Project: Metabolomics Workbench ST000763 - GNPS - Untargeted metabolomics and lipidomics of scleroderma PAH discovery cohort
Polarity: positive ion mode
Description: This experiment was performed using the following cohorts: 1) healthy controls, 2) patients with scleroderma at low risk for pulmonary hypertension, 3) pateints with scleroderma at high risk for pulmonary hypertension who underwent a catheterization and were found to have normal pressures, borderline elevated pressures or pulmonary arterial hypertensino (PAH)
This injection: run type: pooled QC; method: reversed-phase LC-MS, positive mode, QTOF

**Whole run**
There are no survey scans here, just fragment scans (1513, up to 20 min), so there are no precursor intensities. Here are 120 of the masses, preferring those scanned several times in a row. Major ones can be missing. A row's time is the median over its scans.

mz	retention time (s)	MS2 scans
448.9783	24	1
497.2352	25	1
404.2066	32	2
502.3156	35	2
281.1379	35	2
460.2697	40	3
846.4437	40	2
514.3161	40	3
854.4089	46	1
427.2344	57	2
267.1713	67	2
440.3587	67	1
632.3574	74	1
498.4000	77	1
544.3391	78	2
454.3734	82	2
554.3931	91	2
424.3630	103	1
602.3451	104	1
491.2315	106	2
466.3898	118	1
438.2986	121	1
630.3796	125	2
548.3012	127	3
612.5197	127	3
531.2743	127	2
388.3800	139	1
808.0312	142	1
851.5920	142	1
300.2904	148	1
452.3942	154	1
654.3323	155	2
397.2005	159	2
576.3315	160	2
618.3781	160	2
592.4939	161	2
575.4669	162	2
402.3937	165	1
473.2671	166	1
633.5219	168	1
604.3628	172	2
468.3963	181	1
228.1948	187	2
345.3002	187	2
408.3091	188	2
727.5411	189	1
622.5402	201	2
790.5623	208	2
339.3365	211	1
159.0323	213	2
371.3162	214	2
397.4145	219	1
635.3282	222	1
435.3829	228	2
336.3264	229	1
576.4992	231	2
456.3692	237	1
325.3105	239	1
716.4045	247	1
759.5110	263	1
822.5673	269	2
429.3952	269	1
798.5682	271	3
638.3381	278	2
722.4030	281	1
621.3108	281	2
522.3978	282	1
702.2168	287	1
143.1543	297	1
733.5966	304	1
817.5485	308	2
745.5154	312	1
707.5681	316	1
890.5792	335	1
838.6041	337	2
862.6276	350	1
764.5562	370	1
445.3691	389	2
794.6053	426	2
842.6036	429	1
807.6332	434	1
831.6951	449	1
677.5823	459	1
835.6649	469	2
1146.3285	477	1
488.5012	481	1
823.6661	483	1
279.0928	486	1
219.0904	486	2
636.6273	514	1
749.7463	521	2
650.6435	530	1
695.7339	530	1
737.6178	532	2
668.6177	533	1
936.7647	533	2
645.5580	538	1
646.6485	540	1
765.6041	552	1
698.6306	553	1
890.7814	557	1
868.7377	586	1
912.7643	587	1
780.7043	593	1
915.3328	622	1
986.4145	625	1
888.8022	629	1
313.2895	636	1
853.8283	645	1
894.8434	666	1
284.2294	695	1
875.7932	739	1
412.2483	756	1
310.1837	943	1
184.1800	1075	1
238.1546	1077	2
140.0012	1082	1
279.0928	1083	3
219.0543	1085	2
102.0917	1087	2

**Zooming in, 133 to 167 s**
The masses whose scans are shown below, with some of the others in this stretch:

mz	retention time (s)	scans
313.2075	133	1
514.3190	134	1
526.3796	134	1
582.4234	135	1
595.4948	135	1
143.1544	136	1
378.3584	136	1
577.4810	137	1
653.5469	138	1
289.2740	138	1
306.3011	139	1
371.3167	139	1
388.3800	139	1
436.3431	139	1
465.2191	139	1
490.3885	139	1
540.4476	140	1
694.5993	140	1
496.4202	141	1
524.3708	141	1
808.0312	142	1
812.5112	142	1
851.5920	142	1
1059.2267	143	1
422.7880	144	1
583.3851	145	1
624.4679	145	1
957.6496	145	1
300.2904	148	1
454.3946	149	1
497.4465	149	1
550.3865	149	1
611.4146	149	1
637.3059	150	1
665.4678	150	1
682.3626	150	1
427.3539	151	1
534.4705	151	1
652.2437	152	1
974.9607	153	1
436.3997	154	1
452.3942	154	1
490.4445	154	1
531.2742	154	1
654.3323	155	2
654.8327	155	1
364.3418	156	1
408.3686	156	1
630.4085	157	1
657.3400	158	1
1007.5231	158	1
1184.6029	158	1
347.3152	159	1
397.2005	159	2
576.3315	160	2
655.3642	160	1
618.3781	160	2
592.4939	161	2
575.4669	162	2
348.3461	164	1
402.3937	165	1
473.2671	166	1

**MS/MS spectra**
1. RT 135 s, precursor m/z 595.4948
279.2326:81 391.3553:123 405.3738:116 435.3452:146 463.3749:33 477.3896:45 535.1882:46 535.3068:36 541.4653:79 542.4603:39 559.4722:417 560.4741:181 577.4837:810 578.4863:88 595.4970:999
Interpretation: Best ion formula, uncertain: C36H67O6+. A better scan would help confirm this.
Fragment ions:
595.4970 precursor
577.4837 C36H65O5+ loss of H2O
559.4722 C36H63O4+ loss of 2 H2O
435.3452 C27H47O4+
405.3738 C27H49O2+
279.2326 C18H31O2+

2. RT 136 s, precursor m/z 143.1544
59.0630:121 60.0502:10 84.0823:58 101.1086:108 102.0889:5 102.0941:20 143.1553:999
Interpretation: Best ion formula, uncertain: C8H19N2+. A better scan would help confirm this.

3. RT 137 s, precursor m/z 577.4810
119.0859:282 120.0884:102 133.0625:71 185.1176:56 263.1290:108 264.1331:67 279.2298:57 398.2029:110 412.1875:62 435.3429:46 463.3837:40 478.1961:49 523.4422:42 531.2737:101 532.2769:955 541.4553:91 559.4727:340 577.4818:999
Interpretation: Composition C36H65O5+; not identified further. A better scan would help confirm this.

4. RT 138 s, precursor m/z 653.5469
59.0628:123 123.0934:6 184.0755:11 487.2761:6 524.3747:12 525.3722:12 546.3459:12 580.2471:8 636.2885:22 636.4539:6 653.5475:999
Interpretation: Composition C38H73N2O6+; not identified further. This ion alone may not settle the call.

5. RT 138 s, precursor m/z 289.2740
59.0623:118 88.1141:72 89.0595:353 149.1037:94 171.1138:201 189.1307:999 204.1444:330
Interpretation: Best ion formula, uncertain: C17H37O3+. A better scan would help confirm this.

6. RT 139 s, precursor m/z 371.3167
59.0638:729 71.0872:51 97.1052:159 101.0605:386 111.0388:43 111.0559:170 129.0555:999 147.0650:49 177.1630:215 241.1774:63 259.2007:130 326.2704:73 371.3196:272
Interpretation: Best ion formula, uncertain: C22H43O4+. A better scan would help confirm this.
Fragment ions:
371.3196 precursor
177.1630 C13H21+
147.0650 C6H11O4+
129.0555 C6H9O3+
101.0605 C5H9O2+

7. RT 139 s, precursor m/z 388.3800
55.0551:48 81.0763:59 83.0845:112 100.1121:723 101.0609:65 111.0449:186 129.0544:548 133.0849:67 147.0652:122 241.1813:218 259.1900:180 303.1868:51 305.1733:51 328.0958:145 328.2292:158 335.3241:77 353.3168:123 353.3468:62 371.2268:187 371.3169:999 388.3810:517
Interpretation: By mass alone: 111.0449 C6H7O2+, 100.1121 C6H14N+.

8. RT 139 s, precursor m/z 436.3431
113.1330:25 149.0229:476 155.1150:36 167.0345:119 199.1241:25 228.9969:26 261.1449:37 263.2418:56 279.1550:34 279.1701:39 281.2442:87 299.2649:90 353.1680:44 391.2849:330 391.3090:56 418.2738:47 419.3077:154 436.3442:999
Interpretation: Neutral losses: C2H7N to 391.2849. By mass alone: 113.1330 C8H17+.

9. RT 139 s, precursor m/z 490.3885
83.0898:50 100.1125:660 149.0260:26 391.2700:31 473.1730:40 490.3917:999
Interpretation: Best ion formula, uncertain: C30H52NO4+. A better scan would help confirm this.
Fragment ions:
490.3917 precursor
100.1125 C6H14N+

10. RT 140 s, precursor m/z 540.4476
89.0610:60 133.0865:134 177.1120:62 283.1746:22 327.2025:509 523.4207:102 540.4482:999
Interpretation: Ion C28H62NO8+, likely [M+NH4]+ of C28H58O8; structure open.
Fragment ions:
540.4482 precursor
523.4207 C28H59O8+ loss of NH3
327.2025 C14H31O8+
283.1746 C12H27O7+
Structure candidates for C28H58O8 [M+NH4]+, most likely first:
CCCCCCCCCCCCCCOCCOCCOCCOCCOCCOCCOCCO 0.26
CCCCCCCCCCCCC(C)OCCOCCOCCOCCOCCOCCOCCO (in silico) 0.06
other 0.68

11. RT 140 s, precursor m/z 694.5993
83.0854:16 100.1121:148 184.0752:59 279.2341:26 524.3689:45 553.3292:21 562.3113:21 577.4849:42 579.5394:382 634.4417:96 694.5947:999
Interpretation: Ranked ion formulas (unconfirmed): C42H80NO6+, score 0.28. By mass alone: 100.1121 C6H14N+.

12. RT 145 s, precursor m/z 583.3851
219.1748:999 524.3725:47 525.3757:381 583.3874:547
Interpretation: Best ion formula, uncertain: C33H51N4O5+.
Fragment ions:
583.3874 precursor
219.1748 C15H23O+
Structure candidates for C33H47N3O5 [M+NH4]+, most likely first:
CC(C)(C)c1cc(Cn2c(=O)[nH]c(=O)n(Cc3cc(C(C)(C)C)c(O)c(C(C)(C)C)c3)c2=O)cc(C(C)(C)C)c1O 0.46
other 0.54

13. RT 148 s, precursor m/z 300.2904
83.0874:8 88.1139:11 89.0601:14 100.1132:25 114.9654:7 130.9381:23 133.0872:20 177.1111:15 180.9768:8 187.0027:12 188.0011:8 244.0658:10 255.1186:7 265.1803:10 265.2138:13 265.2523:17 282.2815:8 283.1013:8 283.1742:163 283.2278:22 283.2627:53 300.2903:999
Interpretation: Composition C18H38NO2+; not identified further. A better scan would help confirm this.

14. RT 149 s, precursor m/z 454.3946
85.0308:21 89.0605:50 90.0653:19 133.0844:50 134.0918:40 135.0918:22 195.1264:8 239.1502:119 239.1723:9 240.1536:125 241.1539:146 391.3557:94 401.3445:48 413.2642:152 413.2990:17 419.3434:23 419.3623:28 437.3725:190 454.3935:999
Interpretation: By mass alone: 135.0918 C8H11N2+, 89.0605 C4H9O2+.

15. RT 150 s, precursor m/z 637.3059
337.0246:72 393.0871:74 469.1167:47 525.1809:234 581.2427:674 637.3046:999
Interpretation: Best ion formula, uncertain: C33H51O8P2+. This ion alone may not settle the call.
Fragment ions:
637.3046 precursor
581.2427 C29H43O8P2+ loss of C4H8
525.1809 C25H35O8P2+
469.1167 C21H27O8P2+
393.0871 C15H23O8P2+

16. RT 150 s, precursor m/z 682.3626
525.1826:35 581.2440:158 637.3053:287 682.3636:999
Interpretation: Ranked ion formulas (unconfirmed): C31H56NO15+, score 0.73. Assuming C31H56NO15+: fragments: 637.3053 C29H49O15+, 581.2440 C25H41O15+, 525.1826 C21H33O15+. Neutral losses: C2H7N to 637.3053.

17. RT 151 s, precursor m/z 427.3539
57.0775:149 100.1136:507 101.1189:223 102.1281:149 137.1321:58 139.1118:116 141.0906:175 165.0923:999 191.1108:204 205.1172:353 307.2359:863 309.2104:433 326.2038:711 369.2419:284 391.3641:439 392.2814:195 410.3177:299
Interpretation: Best ion formula, uncertain: C29H47O2+. A better scan would help confirm this.

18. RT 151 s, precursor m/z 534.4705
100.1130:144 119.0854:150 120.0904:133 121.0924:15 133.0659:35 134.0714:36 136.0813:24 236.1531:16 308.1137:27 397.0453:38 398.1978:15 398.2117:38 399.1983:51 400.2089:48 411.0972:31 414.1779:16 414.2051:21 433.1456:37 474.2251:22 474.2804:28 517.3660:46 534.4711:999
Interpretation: By mass alone: 119.0854 C9H11+, 100.1130 C6H14N+.

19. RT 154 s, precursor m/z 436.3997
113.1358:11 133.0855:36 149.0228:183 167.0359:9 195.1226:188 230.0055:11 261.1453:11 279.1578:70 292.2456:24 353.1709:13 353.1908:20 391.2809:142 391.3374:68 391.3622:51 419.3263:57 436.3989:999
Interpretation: Best ion formula, uncertain: C24H54NO5+. A better scan would help confirm this.

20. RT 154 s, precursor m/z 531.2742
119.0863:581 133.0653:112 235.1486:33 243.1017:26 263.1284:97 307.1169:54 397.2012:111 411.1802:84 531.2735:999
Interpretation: Best ion formula, uncertain: C33H39O6+. This ion alone may not settle the call.
Fragment ions:
531.2735 precursor
411.1802 C24H27O6+
397.2012 C24H29O5+
307.1169 C16H19O6+
263.1284 C15H19O4+
243.1017 C15H15O3+
235.1486 C18H19+
133.0653 C9H9O+
119.0863 C9H11+

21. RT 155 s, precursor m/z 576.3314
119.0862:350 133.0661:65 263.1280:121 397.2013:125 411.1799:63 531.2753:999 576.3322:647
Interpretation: Neutral losses: C2H7N to 531.2753. By mass alone: 119.0862 C9H11+.

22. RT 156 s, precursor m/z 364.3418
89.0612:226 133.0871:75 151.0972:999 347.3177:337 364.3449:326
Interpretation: Likely 2-[2-(2-tetradecoxyethoxy)ethoxy]ethanol, CCCCCCCCCCCCCCOCCOCCOCCO or a close isomer (C20H42O4, [M+NH4]+). Likely class: Organooxygen compounds.
Fragment ions:
364.3449 precursor
347.3177 C20H43O4+ loss of NH3
151.0972 C6H15O4+

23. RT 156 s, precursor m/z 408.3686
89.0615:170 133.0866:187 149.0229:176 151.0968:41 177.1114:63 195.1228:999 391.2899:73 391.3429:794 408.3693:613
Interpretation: [M+NH4]+ of C22H46O5; a weak lead is 2-[2-[2-(2-tetradecoxyethoxy)ethoxy]ethoxy]ethanol, CCCCCCCCCCCCCCOCCOCCOCCOCCO or something close to it.
Fragment ions:
408.3693 precursor
391.3429 C22H47O5+ loss of NH3
195.1228 C8H19O5+
151.0968 C6H15O4+

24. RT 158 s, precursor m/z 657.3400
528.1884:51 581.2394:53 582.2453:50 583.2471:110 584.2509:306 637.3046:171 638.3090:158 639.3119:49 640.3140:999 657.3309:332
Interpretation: Ranked ion formulas (unconfirmed): C32H53N2O10S+, score 0.49; C35H50ClN4O6+, score 0.12. Neutral losses: NH3 to 640.3140.

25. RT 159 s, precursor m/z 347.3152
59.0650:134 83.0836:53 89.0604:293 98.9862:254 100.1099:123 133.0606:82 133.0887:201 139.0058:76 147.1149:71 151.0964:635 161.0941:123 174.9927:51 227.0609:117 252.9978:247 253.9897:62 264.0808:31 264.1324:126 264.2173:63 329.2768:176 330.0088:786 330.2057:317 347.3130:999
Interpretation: Appears at about the same time as scan 22, and together they fit one molecule, C20H42O4, as [M+NH4]+ there and [M+H]+ here. So this ion is probably C20H43O4+.

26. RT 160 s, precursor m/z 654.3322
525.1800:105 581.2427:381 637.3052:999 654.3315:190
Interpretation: [M+NH4]+ of C33H50O8P2; best candidate, uncertain: CC(C)(C)c1ccc(OP2(=O)OCC3(CO2)COP(=O)(Oc2ccc(C(C)(C)C)cc2C(C)(C)C)OC3)c(C(C)(C)C)c1.
Fragment ions:
654.3315 precursor
637.3052 C33H51O8P2+ loss of NH3
581.2427 C29H43O8P2+ loss of C4H11N
525.1800 C25H35O8P2+
Structure candidates for C33H50O8P2 [M+NH4]+, most likely first:
CC(C)(C)c1ccc(OP2(=O)OCC3(CO2)COP(=O)(Oc2ccc(C(C)(C)C)cc2C(C)(C)C)OC3)c(C(C)(C)C)c1 0.63
other 0.37

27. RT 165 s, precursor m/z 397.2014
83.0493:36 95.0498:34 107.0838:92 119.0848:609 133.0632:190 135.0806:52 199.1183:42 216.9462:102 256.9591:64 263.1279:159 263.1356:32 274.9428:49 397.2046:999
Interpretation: By mass alone: 119.0848 C9H11+, 95.0498 C6H7O+, 83.0493 C5H7O+.

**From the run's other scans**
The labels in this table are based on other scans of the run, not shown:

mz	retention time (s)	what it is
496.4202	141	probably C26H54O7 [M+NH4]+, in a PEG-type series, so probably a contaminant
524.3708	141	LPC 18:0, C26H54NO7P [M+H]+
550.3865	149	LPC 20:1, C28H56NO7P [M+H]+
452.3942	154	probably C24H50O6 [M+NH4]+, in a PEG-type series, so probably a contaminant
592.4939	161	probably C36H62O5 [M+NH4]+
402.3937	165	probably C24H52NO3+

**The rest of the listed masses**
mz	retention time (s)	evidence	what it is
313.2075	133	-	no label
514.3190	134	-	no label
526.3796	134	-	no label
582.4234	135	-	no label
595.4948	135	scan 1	tentatively C36H67O6+
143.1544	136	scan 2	tentatively C8H19N2+
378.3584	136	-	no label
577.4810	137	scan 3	probably C36H65O5+
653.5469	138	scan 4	probably C38H73N2O6+
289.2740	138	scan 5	tentatively C17H37O3+
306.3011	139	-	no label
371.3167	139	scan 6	tentatively C22H43O4+
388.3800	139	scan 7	no label
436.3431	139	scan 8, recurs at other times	no label (perhaps background, or a peak's tail)
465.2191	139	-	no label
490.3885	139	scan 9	tentatively C30H52NO4+
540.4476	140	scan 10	probably C28H58O8 [M+NH4]+, in a PEG-type series, so probably a contaminant
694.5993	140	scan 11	no label
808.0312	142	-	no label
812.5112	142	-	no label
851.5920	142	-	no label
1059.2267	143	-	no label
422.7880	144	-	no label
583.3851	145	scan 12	tentatively C33H51N4O5+
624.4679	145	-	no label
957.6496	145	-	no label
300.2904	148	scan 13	probably C18H38NO2+
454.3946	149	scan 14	no label
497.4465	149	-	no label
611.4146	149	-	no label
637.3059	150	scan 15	tentatively C33H51O8P2+
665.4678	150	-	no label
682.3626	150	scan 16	no label
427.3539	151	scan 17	tentatively C29H47O2+
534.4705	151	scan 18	no label
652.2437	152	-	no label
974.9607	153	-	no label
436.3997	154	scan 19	tentatively C24H54NO5+
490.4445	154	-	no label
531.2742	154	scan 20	tentatively C33H39O6+
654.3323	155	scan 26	tentatively CC(C)(C)c1ccc(OP2(=O)OCC3(CO2)COP(=O)(Oc2ccc(C(C)(C)C)cc2C(C)(C)C)OC3)c(C(C)(C)C)c1, C33H50O8P2 [M+NH4]+, usually a lab contaminant
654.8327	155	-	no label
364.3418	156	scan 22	likely 2-[2-(2-tetradecoxyethoxy)ethoxy]ethanol or an isomer, C20H42O4 [M+NH4]+, usually a lab contaminant
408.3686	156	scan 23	tentatively 2-[2-[2-(2-tetradecoxyethoxy)ethoxy]ethoxy]ethanol or an isomer, C22H46O5 [M+NH4]+, usually a lab contaminant
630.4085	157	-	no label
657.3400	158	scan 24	no label
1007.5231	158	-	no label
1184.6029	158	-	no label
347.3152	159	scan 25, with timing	probably [M+H]+ of the molecule that gives 364.3418 (likely 2-[2-(2-tetradecoxyethoxy)ethoxy]ethanol or an isomer), usually a lab contaminant
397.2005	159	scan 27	no label
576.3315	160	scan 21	no label
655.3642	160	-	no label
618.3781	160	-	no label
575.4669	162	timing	probably [M+H]+ of the molecule that gives 592.4939 (C36H62O5)
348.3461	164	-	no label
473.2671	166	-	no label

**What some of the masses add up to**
- At 156 s, 2 masses probably come from one molecule, likely 2-[2-(2-tetradecoxyethoxy)ethoxy]ethanol or an isomer (C20H42O4), usually a lab contaminant: 364.3418 [M+NH4]+ and 347.3152 [M+H]+.
- At 161 s, 2 masses probably come from one molecule, C36H62O5: 592.4939 [M+NH4]+ and 575.4669 [M+H]+.